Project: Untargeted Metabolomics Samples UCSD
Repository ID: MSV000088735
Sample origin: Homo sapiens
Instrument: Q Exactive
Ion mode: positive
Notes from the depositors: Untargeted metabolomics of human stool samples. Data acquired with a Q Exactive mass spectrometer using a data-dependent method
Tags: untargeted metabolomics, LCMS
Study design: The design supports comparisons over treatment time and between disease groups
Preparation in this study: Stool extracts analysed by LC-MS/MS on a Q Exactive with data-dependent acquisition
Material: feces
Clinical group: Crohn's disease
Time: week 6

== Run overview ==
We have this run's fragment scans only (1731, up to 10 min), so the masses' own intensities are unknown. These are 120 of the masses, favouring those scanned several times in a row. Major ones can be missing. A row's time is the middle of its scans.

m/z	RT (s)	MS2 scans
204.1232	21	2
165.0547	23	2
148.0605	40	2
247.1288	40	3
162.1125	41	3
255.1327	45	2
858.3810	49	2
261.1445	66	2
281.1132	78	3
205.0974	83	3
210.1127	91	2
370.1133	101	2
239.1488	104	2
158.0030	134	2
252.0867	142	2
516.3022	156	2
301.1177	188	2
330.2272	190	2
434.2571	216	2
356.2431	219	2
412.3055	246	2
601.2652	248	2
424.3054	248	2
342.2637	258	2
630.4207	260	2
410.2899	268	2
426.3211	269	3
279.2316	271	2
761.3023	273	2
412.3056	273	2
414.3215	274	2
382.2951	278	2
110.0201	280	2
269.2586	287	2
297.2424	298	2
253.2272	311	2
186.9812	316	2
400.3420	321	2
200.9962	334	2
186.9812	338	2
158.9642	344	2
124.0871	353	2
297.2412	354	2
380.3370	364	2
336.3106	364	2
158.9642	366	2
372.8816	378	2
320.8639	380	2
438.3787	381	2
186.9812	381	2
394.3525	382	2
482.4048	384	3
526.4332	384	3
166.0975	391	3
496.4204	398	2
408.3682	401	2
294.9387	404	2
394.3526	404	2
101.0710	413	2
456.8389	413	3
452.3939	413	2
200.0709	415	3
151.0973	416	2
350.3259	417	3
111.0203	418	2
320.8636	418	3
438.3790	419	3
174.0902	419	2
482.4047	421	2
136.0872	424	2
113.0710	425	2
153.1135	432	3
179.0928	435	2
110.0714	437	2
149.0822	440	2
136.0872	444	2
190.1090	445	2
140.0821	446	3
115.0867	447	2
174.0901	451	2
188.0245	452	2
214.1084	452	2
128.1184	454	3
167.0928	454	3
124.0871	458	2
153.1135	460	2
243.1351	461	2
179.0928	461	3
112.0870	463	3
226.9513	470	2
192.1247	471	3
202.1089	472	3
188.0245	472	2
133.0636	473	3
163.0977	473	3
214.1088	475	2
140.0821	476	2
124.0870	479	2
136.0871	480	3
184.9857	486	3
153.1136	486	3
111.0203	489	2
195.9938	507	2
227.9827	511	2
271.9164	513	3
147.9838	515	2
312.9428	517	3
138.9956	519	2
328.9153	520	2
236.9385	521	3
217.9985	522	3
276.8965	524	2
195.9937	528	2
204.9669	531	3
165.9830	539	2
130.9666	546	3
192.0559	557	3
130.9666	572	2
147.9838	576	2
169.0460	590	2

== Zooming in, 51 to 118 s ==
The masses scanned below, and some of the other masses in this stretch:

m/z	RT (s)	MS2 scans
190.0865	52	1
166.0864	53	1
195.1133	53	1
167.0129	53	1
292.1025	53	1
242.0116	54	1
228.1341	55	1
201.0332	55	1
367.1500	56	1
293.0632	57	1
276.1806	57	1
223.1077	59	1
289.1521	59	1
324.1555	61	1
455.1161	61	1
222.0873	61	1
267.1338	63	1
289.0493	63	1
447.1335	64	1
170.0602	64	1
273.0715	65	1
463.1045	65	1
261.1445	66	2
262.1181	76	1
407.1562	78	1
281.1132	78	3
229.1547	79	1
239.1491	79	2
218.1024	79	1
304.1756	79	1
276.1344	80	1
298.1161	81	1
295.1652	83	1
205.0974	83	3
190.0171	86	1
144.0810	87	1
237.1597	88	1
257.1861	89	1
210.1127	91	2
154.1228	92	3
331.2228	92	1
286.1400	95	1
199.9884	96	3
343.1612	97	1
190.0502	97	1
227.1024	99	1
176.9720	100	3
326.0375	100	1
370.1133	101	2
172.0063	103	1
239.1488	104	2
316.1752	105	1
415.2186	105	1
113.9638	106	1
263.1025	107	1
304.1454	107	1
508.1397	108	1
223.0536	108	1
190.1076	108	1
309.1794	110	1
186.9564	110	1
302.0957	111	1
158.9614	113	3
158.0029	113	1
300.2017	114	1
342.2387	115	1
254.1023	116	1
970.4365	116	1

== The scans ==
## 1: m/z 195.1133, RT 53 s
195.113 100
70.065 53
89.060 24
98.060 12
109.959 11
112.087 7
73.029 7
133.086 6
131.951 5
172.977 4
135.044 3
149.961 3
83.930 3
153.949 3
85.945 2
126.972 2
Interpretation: C10H15N2O2+; most likely C10H14N2O2 as [M+H]+. No structure assigned. Likely class: Carboxylic acids and derivatives.
Structure candidates for C10H14N2O2 [M+H]+, most likely first:
0.50 O=C1C2CCCN2C(=O)C2CCCN12
0.04 C=CCC1NC(=O)C2CCCN2C1=O
0.03 O=C1NC2(CCC2)C(=O)N2CCCC12
0.43 something else
Fragment ions:
m/z 70.065 C4H8N+
m/z 73.029 C3H5O2+
m/z 98.060 C5H8NO+ loss of C5H7NO
m/z 135.044 C8H7O2+ loss of C2H8N2
m/z 195.113 precursor

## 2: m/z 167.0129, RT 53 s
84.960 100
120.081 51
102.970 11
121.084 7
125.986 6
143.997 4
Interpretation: Likely calcium adduct ion: CaC5H7N2O2+.

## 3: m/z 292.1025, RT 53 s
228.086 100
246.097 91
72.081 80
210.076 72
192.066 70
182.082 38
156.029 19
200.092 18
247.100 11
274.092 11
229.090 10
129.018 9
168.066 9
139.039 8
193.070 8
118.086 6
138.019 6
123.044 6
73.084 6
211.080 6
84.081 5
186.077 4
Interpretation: Composition C11H18NO8+; not identified further. Likely class: Carboxylic acids and derivatives.
Fragment ions:
m/z 72.081 C4H10N+
m/z 84.081 C5H10N+
m/z 118.086 C5H12NO2+
m/z 123.044 C7H7O2+
m/z 129.018 C5H5O4+
m/z 138.019 C6H4NO3+
m/z 139.039 C7H7O3+
m/z 156.029 C6H6NO4+
m/z 168.066 C8H10NO3+
m/z 182.082 C9H12NO3+
m/z 186.077 C8H12NO4+
m/z 192.066 C10H10NO3+
m/z 200.092 C9H14NO4+ loss of C2H4O4
m/z 210.076 C10H12NO4+
m/z 228.086 C10H14NO5+ loss of CH2O2 + H2O
m/z 246.097 C10H16NO6+ loss of CH2O2
m/z 274.092 C11H16NO7+ loss of H2O

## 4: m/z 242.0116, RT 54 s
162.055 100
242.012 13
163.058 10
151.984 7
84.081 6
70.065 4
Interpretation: C9H8NO5S+; most likely C9H7NO5S as [M+H]+. No structure assigned.
Structure candidates for C9H7NO5S [M+H]+, most likely first:
0.18 (8-hydroxyquinolin-5-yl) hydrogen sulfate, O=S(=O)(O)Oc1ccc(O)c2ncccc12
0.82 something else
Fragment ions:
m/z 162.055 C9H8NO2+ loss of SO3
m/z 242.012 precursor

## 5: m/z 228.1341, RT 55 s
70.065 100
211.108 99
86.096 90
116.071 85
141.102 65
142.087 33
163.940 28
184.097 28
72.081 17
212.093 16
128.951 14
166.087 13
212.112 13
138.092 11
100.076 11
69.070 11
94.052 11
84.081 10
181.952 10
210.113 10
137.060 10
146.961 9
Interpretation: Composition C10H18N3O3+; not identified further. Likely class: Carboxylic acids and derivatives.
Structure candidates for C10H17N3O3 [M+H]+, most likely first:
0.15 CC(C)CC1NC(=O)C(CC(N)=O)NC1=O
0.08 Cordycedipeptide A, CCC(C)C1NC(=O)C(CC(N)=O)NC1=O
0.77 something else
Fragment ions:
m/z 69.070 C5H9+
m/z 70.065 C4H8N+
m/z 72.081 C4H10N+
m/z 84.081 C5H10N+
m/z 86.096 C5H12N+
m/z 94.052 C5H6N2+•
m/z 100.076 C5H10NO+
m/z 116.071 C5H10NO2+
m/z 137.060 C8H9O2+ loss of C2H9N3O
m/z 138.092 C8H12NO+ loss of C2H6N2O2
m/z 141.102 C7H13N2O+ loss of C3H5NO2
m/z 142.087 C7H12NO2+ loss of C3H6N2O
m/z 166.087 C9H12NO2+ loss of CH6N2O
m/z 184.097 C9H14NO3+ loss of CH4N2
m/z 211.108 C10H15N2O3+ loss of NH3

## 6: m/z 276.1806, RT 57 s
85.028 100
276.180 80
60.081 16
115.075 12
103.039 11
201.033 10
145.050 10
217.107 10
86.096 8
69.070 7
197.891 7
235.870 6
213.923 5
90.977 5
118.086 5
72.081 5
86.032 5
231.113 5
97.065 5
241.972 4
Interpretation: CAR 6:0;O, C13H25NO5, [M+H]+; acylcarnitine by its class-specific fragments.
Fragment ions:
m/z 60.081 C3H10N+
m/z 69.070 C5H9+
m/z 72.081 C4H10N+
m/z 85.028 C4H5O2+
m/z 86.096 C5H12N+
m/z 97.065 C6H9O+
m/z 103.039 C4H7O3+
m/z 115.075 C6H11O2+
m/z 118.086 C5H12NO2+
m/z 145.050 C6H9O4+
m/z 217.107 C10H17O5+ loss of C3H9N
m/z 276.180 precursor

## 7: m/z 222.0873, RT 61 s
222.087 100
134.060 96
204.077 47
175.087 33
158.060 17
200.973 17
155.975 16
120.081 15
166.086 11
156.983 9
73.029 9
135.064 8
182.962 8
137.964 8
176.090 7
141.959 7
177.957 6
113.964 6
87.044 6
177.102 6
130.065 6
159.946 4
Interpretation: C10H12N3O3+; most likely C10H11N3O3 as [M+H]+. No structure assigned.
Fragment ions:
m/z 73.029 C3H5O2+
m/z 87.044 C4H7O2+
m/z 120.081 C8H10N+
m/z 130.065 C9H8N+ loss of CH4N2O3
m/z 134.060 C8H8NO+ loss of C2H4N2O2
m/z 166.086 C9H12NO2+ loss of CN2O
m/z 204.077 C10H10N3O2+ loss of H2O
m/z 222.087 precursor

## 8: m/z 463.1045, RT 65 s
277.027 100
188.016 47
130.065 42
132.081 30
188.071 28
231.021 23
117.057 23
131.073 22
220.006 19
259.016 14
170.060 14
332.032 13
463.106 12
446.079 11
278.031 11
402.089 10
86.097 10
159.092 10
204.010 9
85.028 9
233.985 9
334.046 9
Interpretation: Mass differences fit NH3 to 446.079. Fragments with one fitting formula: 159.092 C10H11N2+, 132.081 C9H10N+, 130.065 C9H8N+, 86.097 C5H12N+, 85.028 C4H5O2+. Often a marker: 130.065 (indole methylene); isomers are possible.

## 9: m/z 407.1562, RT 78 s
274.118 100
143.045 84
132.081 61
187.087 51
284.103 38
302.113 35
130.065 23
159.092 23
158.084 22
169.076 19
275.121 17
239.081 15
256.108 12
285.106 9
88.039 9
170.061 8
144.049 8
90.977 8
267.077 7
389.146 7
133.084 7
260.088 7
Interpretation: Likely NC(CC(=O)O)C(=O)NC(Cc1c[nH]c2ccccc12)C(=O)NC(CO)C(=O)O or a close isomer (C18H22N4O7, [M+H]+). Likely class: Polypeptides.
Fragment ions:
m/z 88.039 C3H6NO2+
m/z 130.065 C9H8N+
m/z 132.081 C9H10N+
m/z 143.045 C5H7N2O3+
m/z 158.084 C10H10N2+•
m/z 159.092 C10H11N2+
m/z 169.076 C11H9N2+
m/z 170.061 C11H8NO+
m/z 187.087 C11H11N2O+
m/z 239.081 C14H11N2O2+
m/z 256.108 C14H14N3O2+
m/z 260.088 C9H14N3O6+
m/z 267.077 C15H11N2O3+
m/z 274.118 C14H16N3O3+
m/z 284.103 C15H14N3O3+
m/z 302.113 C15H16N3O4+
m/z 389.146 C18H21N4O6+ loss of H2O

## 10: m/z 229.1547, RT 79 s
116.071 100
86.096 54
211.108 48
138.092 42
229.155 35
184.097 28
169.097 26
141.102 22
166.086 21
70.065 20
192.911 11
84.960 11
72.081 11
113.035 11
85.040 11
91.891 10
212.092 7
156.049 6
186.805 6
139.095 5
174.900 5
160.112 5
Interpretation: C11H21N2O3+; most likely C11H20N2O3 as [M+H]+. No structure assigned. Likely class: Carboxylic acids and derivatives.
Fragment ions:
m/z 70.065 C4H8N+
m/z 72.081 C4H10N+
m/z 85.040 C3H5N2O+
m/z 86.096 C5H12N+
m/z 113.035 C4H5N2O2+
m/z 116.071 C5H10NO2+
m/z 138.092 C8H12NO+ loss of C3H9NO2
m/z 141.102 C7H13N2O+ loss of C4H8O2
m/z 166.086 C9H12NO2+
m/z 169.097 C8H13N2O2+ loss of C3H8O
m/z 184.097 C9H14NO3+ loss of C2H7N
m/z 229.155 precursor

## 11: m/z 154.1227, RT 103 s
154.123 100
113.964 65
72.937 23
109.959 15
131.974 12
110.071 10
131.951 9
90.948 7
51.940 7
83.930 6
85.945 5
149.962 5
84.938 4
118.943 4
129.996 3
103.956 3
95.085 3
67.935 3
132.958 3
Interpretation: Reads as inorganic or metal-containing ion.

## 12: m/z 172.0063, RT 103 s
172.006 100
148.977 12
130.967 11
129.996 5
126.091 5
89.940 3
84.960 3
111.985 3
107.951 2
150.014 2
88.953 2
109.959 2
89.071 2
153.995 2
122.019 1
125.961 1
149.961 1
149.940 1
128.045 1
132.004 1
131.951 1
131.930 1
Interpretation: Best ion formula, uncertain: C6H6NO3S+. The call may need more than this one scan.

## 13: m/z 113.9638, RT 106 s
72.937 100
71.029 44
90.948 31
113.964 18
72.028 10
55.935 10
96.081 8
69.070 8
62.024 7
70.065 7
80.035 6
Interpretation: Likely iron adduct ion: FeC2H4NO+.

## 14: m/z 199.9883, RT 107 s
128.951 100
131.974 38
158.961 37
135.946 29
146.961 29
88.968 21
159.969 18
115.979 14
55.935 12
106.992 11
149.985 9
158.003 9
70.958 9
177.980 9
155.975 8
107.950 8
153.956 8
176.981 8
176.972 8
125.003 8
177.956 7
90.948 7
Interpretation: Reads as inorganic or metal-containing ion.

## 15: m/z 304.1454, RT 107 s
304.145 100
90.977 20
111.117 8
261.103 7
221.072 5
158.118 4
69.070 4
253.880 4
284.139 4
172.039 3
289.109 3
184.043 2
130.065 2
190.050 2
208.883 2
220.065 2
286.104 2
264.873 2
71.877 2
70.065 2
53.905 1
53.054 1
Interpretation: Mass differences fit HF to 284.139. Fragments with one fitting formula: 130.065 C9H8N+, 111.117 C8H15+, 70.065 C4H8N+, 69.070 C5H9+.

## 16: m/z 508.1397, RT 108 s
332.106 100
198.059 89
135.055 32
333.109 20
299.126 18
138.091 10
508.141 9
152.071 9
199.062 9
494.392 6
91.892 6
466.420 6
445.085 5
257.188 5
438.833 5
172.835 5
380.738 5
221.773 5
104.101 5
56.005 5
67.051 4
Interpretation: Fragments with one fitting formula: 152.071 C8H10NO2+, 138.091 C8H12NO+.

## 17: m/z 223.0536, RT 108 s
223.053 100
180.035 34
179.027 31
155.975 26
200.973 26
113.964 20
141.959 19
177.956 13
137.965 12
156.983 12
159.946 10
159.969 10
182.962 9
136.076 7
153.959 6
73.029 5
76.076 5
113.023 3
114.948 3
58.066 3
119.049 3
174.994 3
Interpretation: Fragments with one fitting formula: 136.076 C8H10NO+, 58.066 C3H8N+. Often a marker: 136.076 (tyrosine immonium); isomers are possible.

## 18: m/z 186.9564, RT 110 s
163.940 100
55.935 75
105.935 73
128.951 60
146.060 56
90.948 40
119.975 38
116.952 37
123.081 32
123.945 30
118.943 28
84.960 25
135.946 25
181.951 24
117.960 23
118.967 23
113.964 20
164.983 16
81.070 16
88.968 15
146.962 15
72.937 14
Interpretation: Reads as inorganic or metal-containing ion.

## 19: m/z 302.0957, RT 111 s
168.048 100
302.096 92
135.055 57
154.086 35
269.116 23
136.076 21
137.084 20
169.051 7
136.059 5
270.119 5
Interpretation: [M+H]+ of C15H15N3O2S; best candidate, uncertain: Cc1c[nH]c(CSc2nc3ccc(O)cc3[nH]2)c(C)c1=O. Likely class: Benzimidazoles.
Structure candidates for C15H15N3O2S [M+H]+, most likely first:
0.58 Cc1c[nH]c(CSc2nc3ccc(O)cc3[nH]2)c(C)c1=O
0.04 COc1ccnc(CSc2nc3c(O)cccc3[nH]2)c1C (in silico)
0.38 something else
Fragment ions:
m/z 135.055 C7H7N2O+
m/z 136.076 C8H10NO+
m/z 137.084 C8H11NO+•
m/z 154.086 C8H12NO2+
m/z 168.048 C8H10NOS+
m/z 269.116 C15H15N3O2+•
m/z 302.096 precursor

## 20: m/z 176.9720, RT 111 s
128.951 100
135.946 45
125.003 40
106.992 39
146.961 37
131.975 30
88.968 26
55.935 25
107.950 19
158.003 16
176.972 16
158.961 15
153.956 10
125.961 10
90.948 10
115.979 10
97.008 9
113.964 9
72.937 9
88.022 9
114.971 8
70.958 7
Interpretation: Reads as inorganic or metal-containing ion.

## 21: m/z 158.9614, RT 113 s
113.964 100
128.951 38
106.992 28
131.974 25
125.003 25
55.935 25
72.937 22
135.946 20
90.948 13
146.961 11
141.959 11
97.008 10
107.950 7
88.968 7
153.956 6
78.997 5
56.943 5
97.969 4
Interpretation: Reads as salt cluster ion.

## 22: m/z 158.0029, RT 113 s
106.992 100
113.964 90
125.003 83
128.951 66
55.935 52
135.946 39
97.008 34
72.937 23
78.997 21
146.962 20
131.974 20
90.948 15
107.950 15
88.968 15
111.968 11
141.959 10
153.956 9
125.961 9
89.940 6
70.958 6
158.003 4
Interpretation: Reads as inorganic or metal-containing ion. This scan alone may not settle the call.

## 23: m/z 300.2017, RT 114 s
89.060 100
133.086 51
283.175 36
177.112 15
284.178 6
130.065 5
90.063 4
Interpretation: [M+NH4]+ of C12H26O7; best candidate, uncertain: Hexaethylene glycol, OCCOCCOCCOCCOCCOCCO. Likely class: Organooxygen compounds.
Structure candidates for C12H26O7 [M+NH4]+, most likely first:
0.66 Hexaethylene glycol, OCCOCCOCCOCCOCCOCCO
0.34 something else
Fragment ions:
m/z 89.060 C4H9O2+
m/z 133.086 C6H13O3+
m/z 283.175 C12H27O7+ loss of NH3

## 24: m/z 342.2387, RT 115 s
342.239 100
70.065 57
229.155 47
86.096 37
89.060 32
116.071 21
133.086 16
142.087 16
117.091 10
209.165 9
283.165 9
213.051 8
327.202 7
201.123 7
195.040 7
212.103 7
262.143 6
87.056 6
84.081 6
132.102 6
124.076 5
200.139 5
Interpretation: Tentatively diprotin A, CCC(C)C(N)C(=O)N1CCCC1C(=O)NC(C(=O)O)C(C)CC or a related isomer (C17H31N3O4, [M+H]+).
Structure candidates for C17H31N3O4 [M+H]+, most likely first:
0.15 diprotin A, CCC(C)C(N)C(=O)N1CCCC1C(=O)NC(C(=O)O)C(C)CC
0.05 Ile-Ile-Pro, CCC(C)C(N)C(=O)NC(C(=O)N1CCCC1C(=O)O)C(C)CC
0.80 something else
Fragment ions:
m/z 70.065 C4H8N+
m/z 84.081 C5H10N+
m/z 86.096 C5H12N+
m/z 87.056 C3H7N2O+
m/z 116.071 C5H10NO2+
m/z 117.091 C6H13O2+
m/z 124.076 C7H10NO+
m/z 132.102 C6H14NO2+
m/z 142.087 C7H12NO2+
m/z 200.139 C9H18N3O2+
m/z 201.123 C9H17N2O3+
m/z 209.165 C12H21N2O+
m/z 212.103 C9H14N3O3+
m/z 229.155 C11H21N2O3+
m/z 283.165 C14H23N2O4+ loss of C3H9N
m/z 342.239 precursor

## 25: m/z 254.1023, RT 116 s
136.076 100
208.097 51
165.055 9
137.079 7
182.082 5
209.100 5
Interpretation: Likely N-Lactoyl-tyrosine (N-Lac-Tyr), CC(O)C(=O)NC(Cc1ccc(O)cc1)C(=O)O (C12H15NO5, [M+H]+). Likely class: Carboxylic acids and derivatives.
Structure candidates for C12H15NO5 [M+H]+, most likely first:
0.74 N-Lactoyl-tyrosine (N-Lac-Tyr), CC(O)C(=O)NC(Cc1ccc(O)cc1)C(=O)O
0.26 something else
Fragment ions:
m/z 136.076 C8H10NO+ tyrosine immonium
m/z 165.055 C9H9O3+ (piece *C(Cc1ccc(O)cc1)C(=O)O)
m/z 182.082 C9H12NO3+ (piece *NC(Cc1ccc(O)cc1)C(=O)O)
m/z 208.097 C11H14NO3+ loss of CH2O2

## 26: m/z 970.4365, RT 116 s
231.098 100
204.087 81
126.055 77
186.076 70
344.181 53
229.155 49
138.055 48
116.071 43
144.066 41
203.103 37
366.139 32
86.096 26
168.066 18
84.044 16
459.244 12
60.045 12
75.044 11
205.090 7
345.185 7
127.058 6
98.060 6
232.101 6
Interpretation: Fragments with one fitting formula: 168.066 C8H10NO3+, 144.066 C6H10NO3+, 138.055 C7H8NO2+, 126.055 C6H8NO2+, 116.071 C5H10NO2+, 98.060 C5H8NO+, 86.096 C5H12N+, 84.044 C4H6NO+, 75.044 C3H7O2+, 60.045 C2H6NO+. Often a marker: 86.096 (leucine or isoleucine immonium), 84.044 (glutamate or glutamine fragment); isomers are possible.

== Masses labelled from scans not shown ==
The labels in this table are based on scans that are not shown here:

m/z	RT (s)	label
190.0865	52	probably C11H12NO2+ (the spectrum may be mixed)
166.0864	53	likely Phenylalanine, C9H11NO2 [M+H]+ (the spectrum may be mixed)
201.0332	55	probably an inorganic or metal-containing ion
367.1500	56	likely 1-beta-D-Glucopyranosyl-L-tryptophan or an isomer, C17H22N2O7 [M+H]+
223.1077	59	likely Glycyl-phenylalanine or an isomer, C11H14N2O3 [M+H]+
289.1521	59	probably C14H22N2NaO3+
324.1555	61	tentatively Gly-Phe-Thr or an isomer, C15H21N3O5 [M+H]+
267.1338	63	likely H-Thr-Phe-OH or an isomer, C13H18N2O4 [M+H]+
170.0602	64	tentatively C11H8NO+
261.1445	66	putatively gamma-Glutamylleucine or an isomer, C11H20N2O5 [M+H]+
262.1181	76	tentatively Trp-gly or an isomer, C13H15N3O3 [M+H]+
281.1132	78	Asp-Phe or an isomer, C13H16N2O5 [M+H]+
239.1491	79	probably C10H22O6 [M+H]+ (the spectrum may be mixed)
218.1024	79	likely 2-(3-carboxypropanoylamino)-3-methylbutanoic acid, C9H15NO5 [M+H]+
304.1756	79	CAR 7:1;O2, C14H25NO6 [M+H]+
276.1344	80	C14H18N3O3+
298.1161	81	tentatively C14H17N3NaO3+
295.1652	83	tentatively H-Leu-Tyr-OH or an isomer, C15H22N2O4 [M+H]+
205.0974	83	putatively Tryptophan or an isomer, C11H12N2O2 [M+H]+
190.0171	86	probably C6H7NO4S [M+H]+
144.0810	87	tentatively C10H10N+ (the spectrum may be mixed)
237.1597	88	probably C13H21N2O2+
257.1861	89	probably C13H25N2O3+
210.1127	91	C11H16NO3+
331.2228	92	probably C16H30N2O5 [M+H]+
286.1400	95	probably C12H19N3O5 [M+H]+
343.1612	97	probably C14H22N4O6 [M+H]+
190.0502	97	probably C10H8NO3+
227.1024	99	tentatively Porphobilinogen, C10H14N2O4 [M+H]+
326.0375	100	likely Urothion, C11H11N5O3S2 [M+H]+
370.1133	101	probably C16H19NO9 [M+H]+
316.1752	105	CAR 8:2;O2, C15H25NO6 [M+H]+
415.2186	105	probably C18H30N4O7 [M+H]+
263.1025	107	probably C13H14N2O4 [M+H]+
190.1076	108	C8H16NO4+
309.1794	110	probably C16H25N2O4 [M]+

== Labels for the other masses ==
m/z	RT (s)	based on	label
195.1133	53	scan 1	probably C10H14N2O2 [M+H]+
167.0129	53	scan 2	probably a calcium adduct ion
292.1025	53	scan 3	C11H18NO8+
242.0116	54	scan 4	probably C9H7NO5S [M+H]+
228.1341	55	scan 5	C10H18N3O3+
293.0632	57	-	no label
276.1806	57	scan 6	CAR 6:0;O, C13H25NO5 [M+H]+
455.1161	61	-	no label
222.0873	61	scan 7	probably C10H11N3O3 [M+H]+
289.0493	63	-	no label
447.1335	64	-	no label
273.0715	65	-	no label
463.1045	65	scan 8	no label
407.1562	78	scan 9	likely NC(CC(=O)O)C(=O)NC(Cc1c[nH]c2ccccc12)C(=O)NC(CO)C(=O)O or an isomer, C18H22N4O7 [M+H]+
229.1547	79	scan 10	probably C11H20N2O3 [M+H]+
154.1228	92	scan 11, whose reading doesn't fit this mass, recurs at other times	no label (perhaps background, or a peak's tail)
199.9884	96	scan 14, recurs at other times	probably an inorganic or metal-containing ion (perhaps background, or a peak's tail)
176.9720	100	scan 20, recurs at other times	probably an inorganic or metal-containing ion (perhaps background, or a peak's tail)
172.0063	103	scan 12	tentatively C6H6NO3S+
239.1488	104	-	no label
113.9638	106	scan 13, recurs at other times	probably an iron adduct ion (perhaps background, or a peak's tail)
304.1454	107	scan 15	no label
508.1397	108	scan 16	no label
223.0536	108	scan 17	no label
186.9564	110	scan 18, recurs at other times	probably an inorganic or metal-containing ion (perhaps background, or a peak's tail)
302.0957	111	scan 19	tentatively Cc1c[nH]c(CSc2nc3ccc(O)cc3[nH]2)c(C)c1=O, C15H15N3O2S [M+H]+
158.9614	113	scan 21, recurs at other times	probably a salt cluster ion (perhaps background, or a peak's tail)
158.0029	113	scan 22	probably an inorganic or metal-containing ion
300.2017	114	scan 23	tentatively Hexaethylene glycol, C12H26O7 [M+NH4]+, usually a lab contaminant
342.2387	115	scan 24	tentatively diprotin A or an isomer, C17H31N3O4 [M+H]+
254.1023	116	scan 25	likely N-Lactoyl-tyrosine (N-Lac-Tyr), C12H15NO5 [M+H]+
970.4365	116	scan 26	no label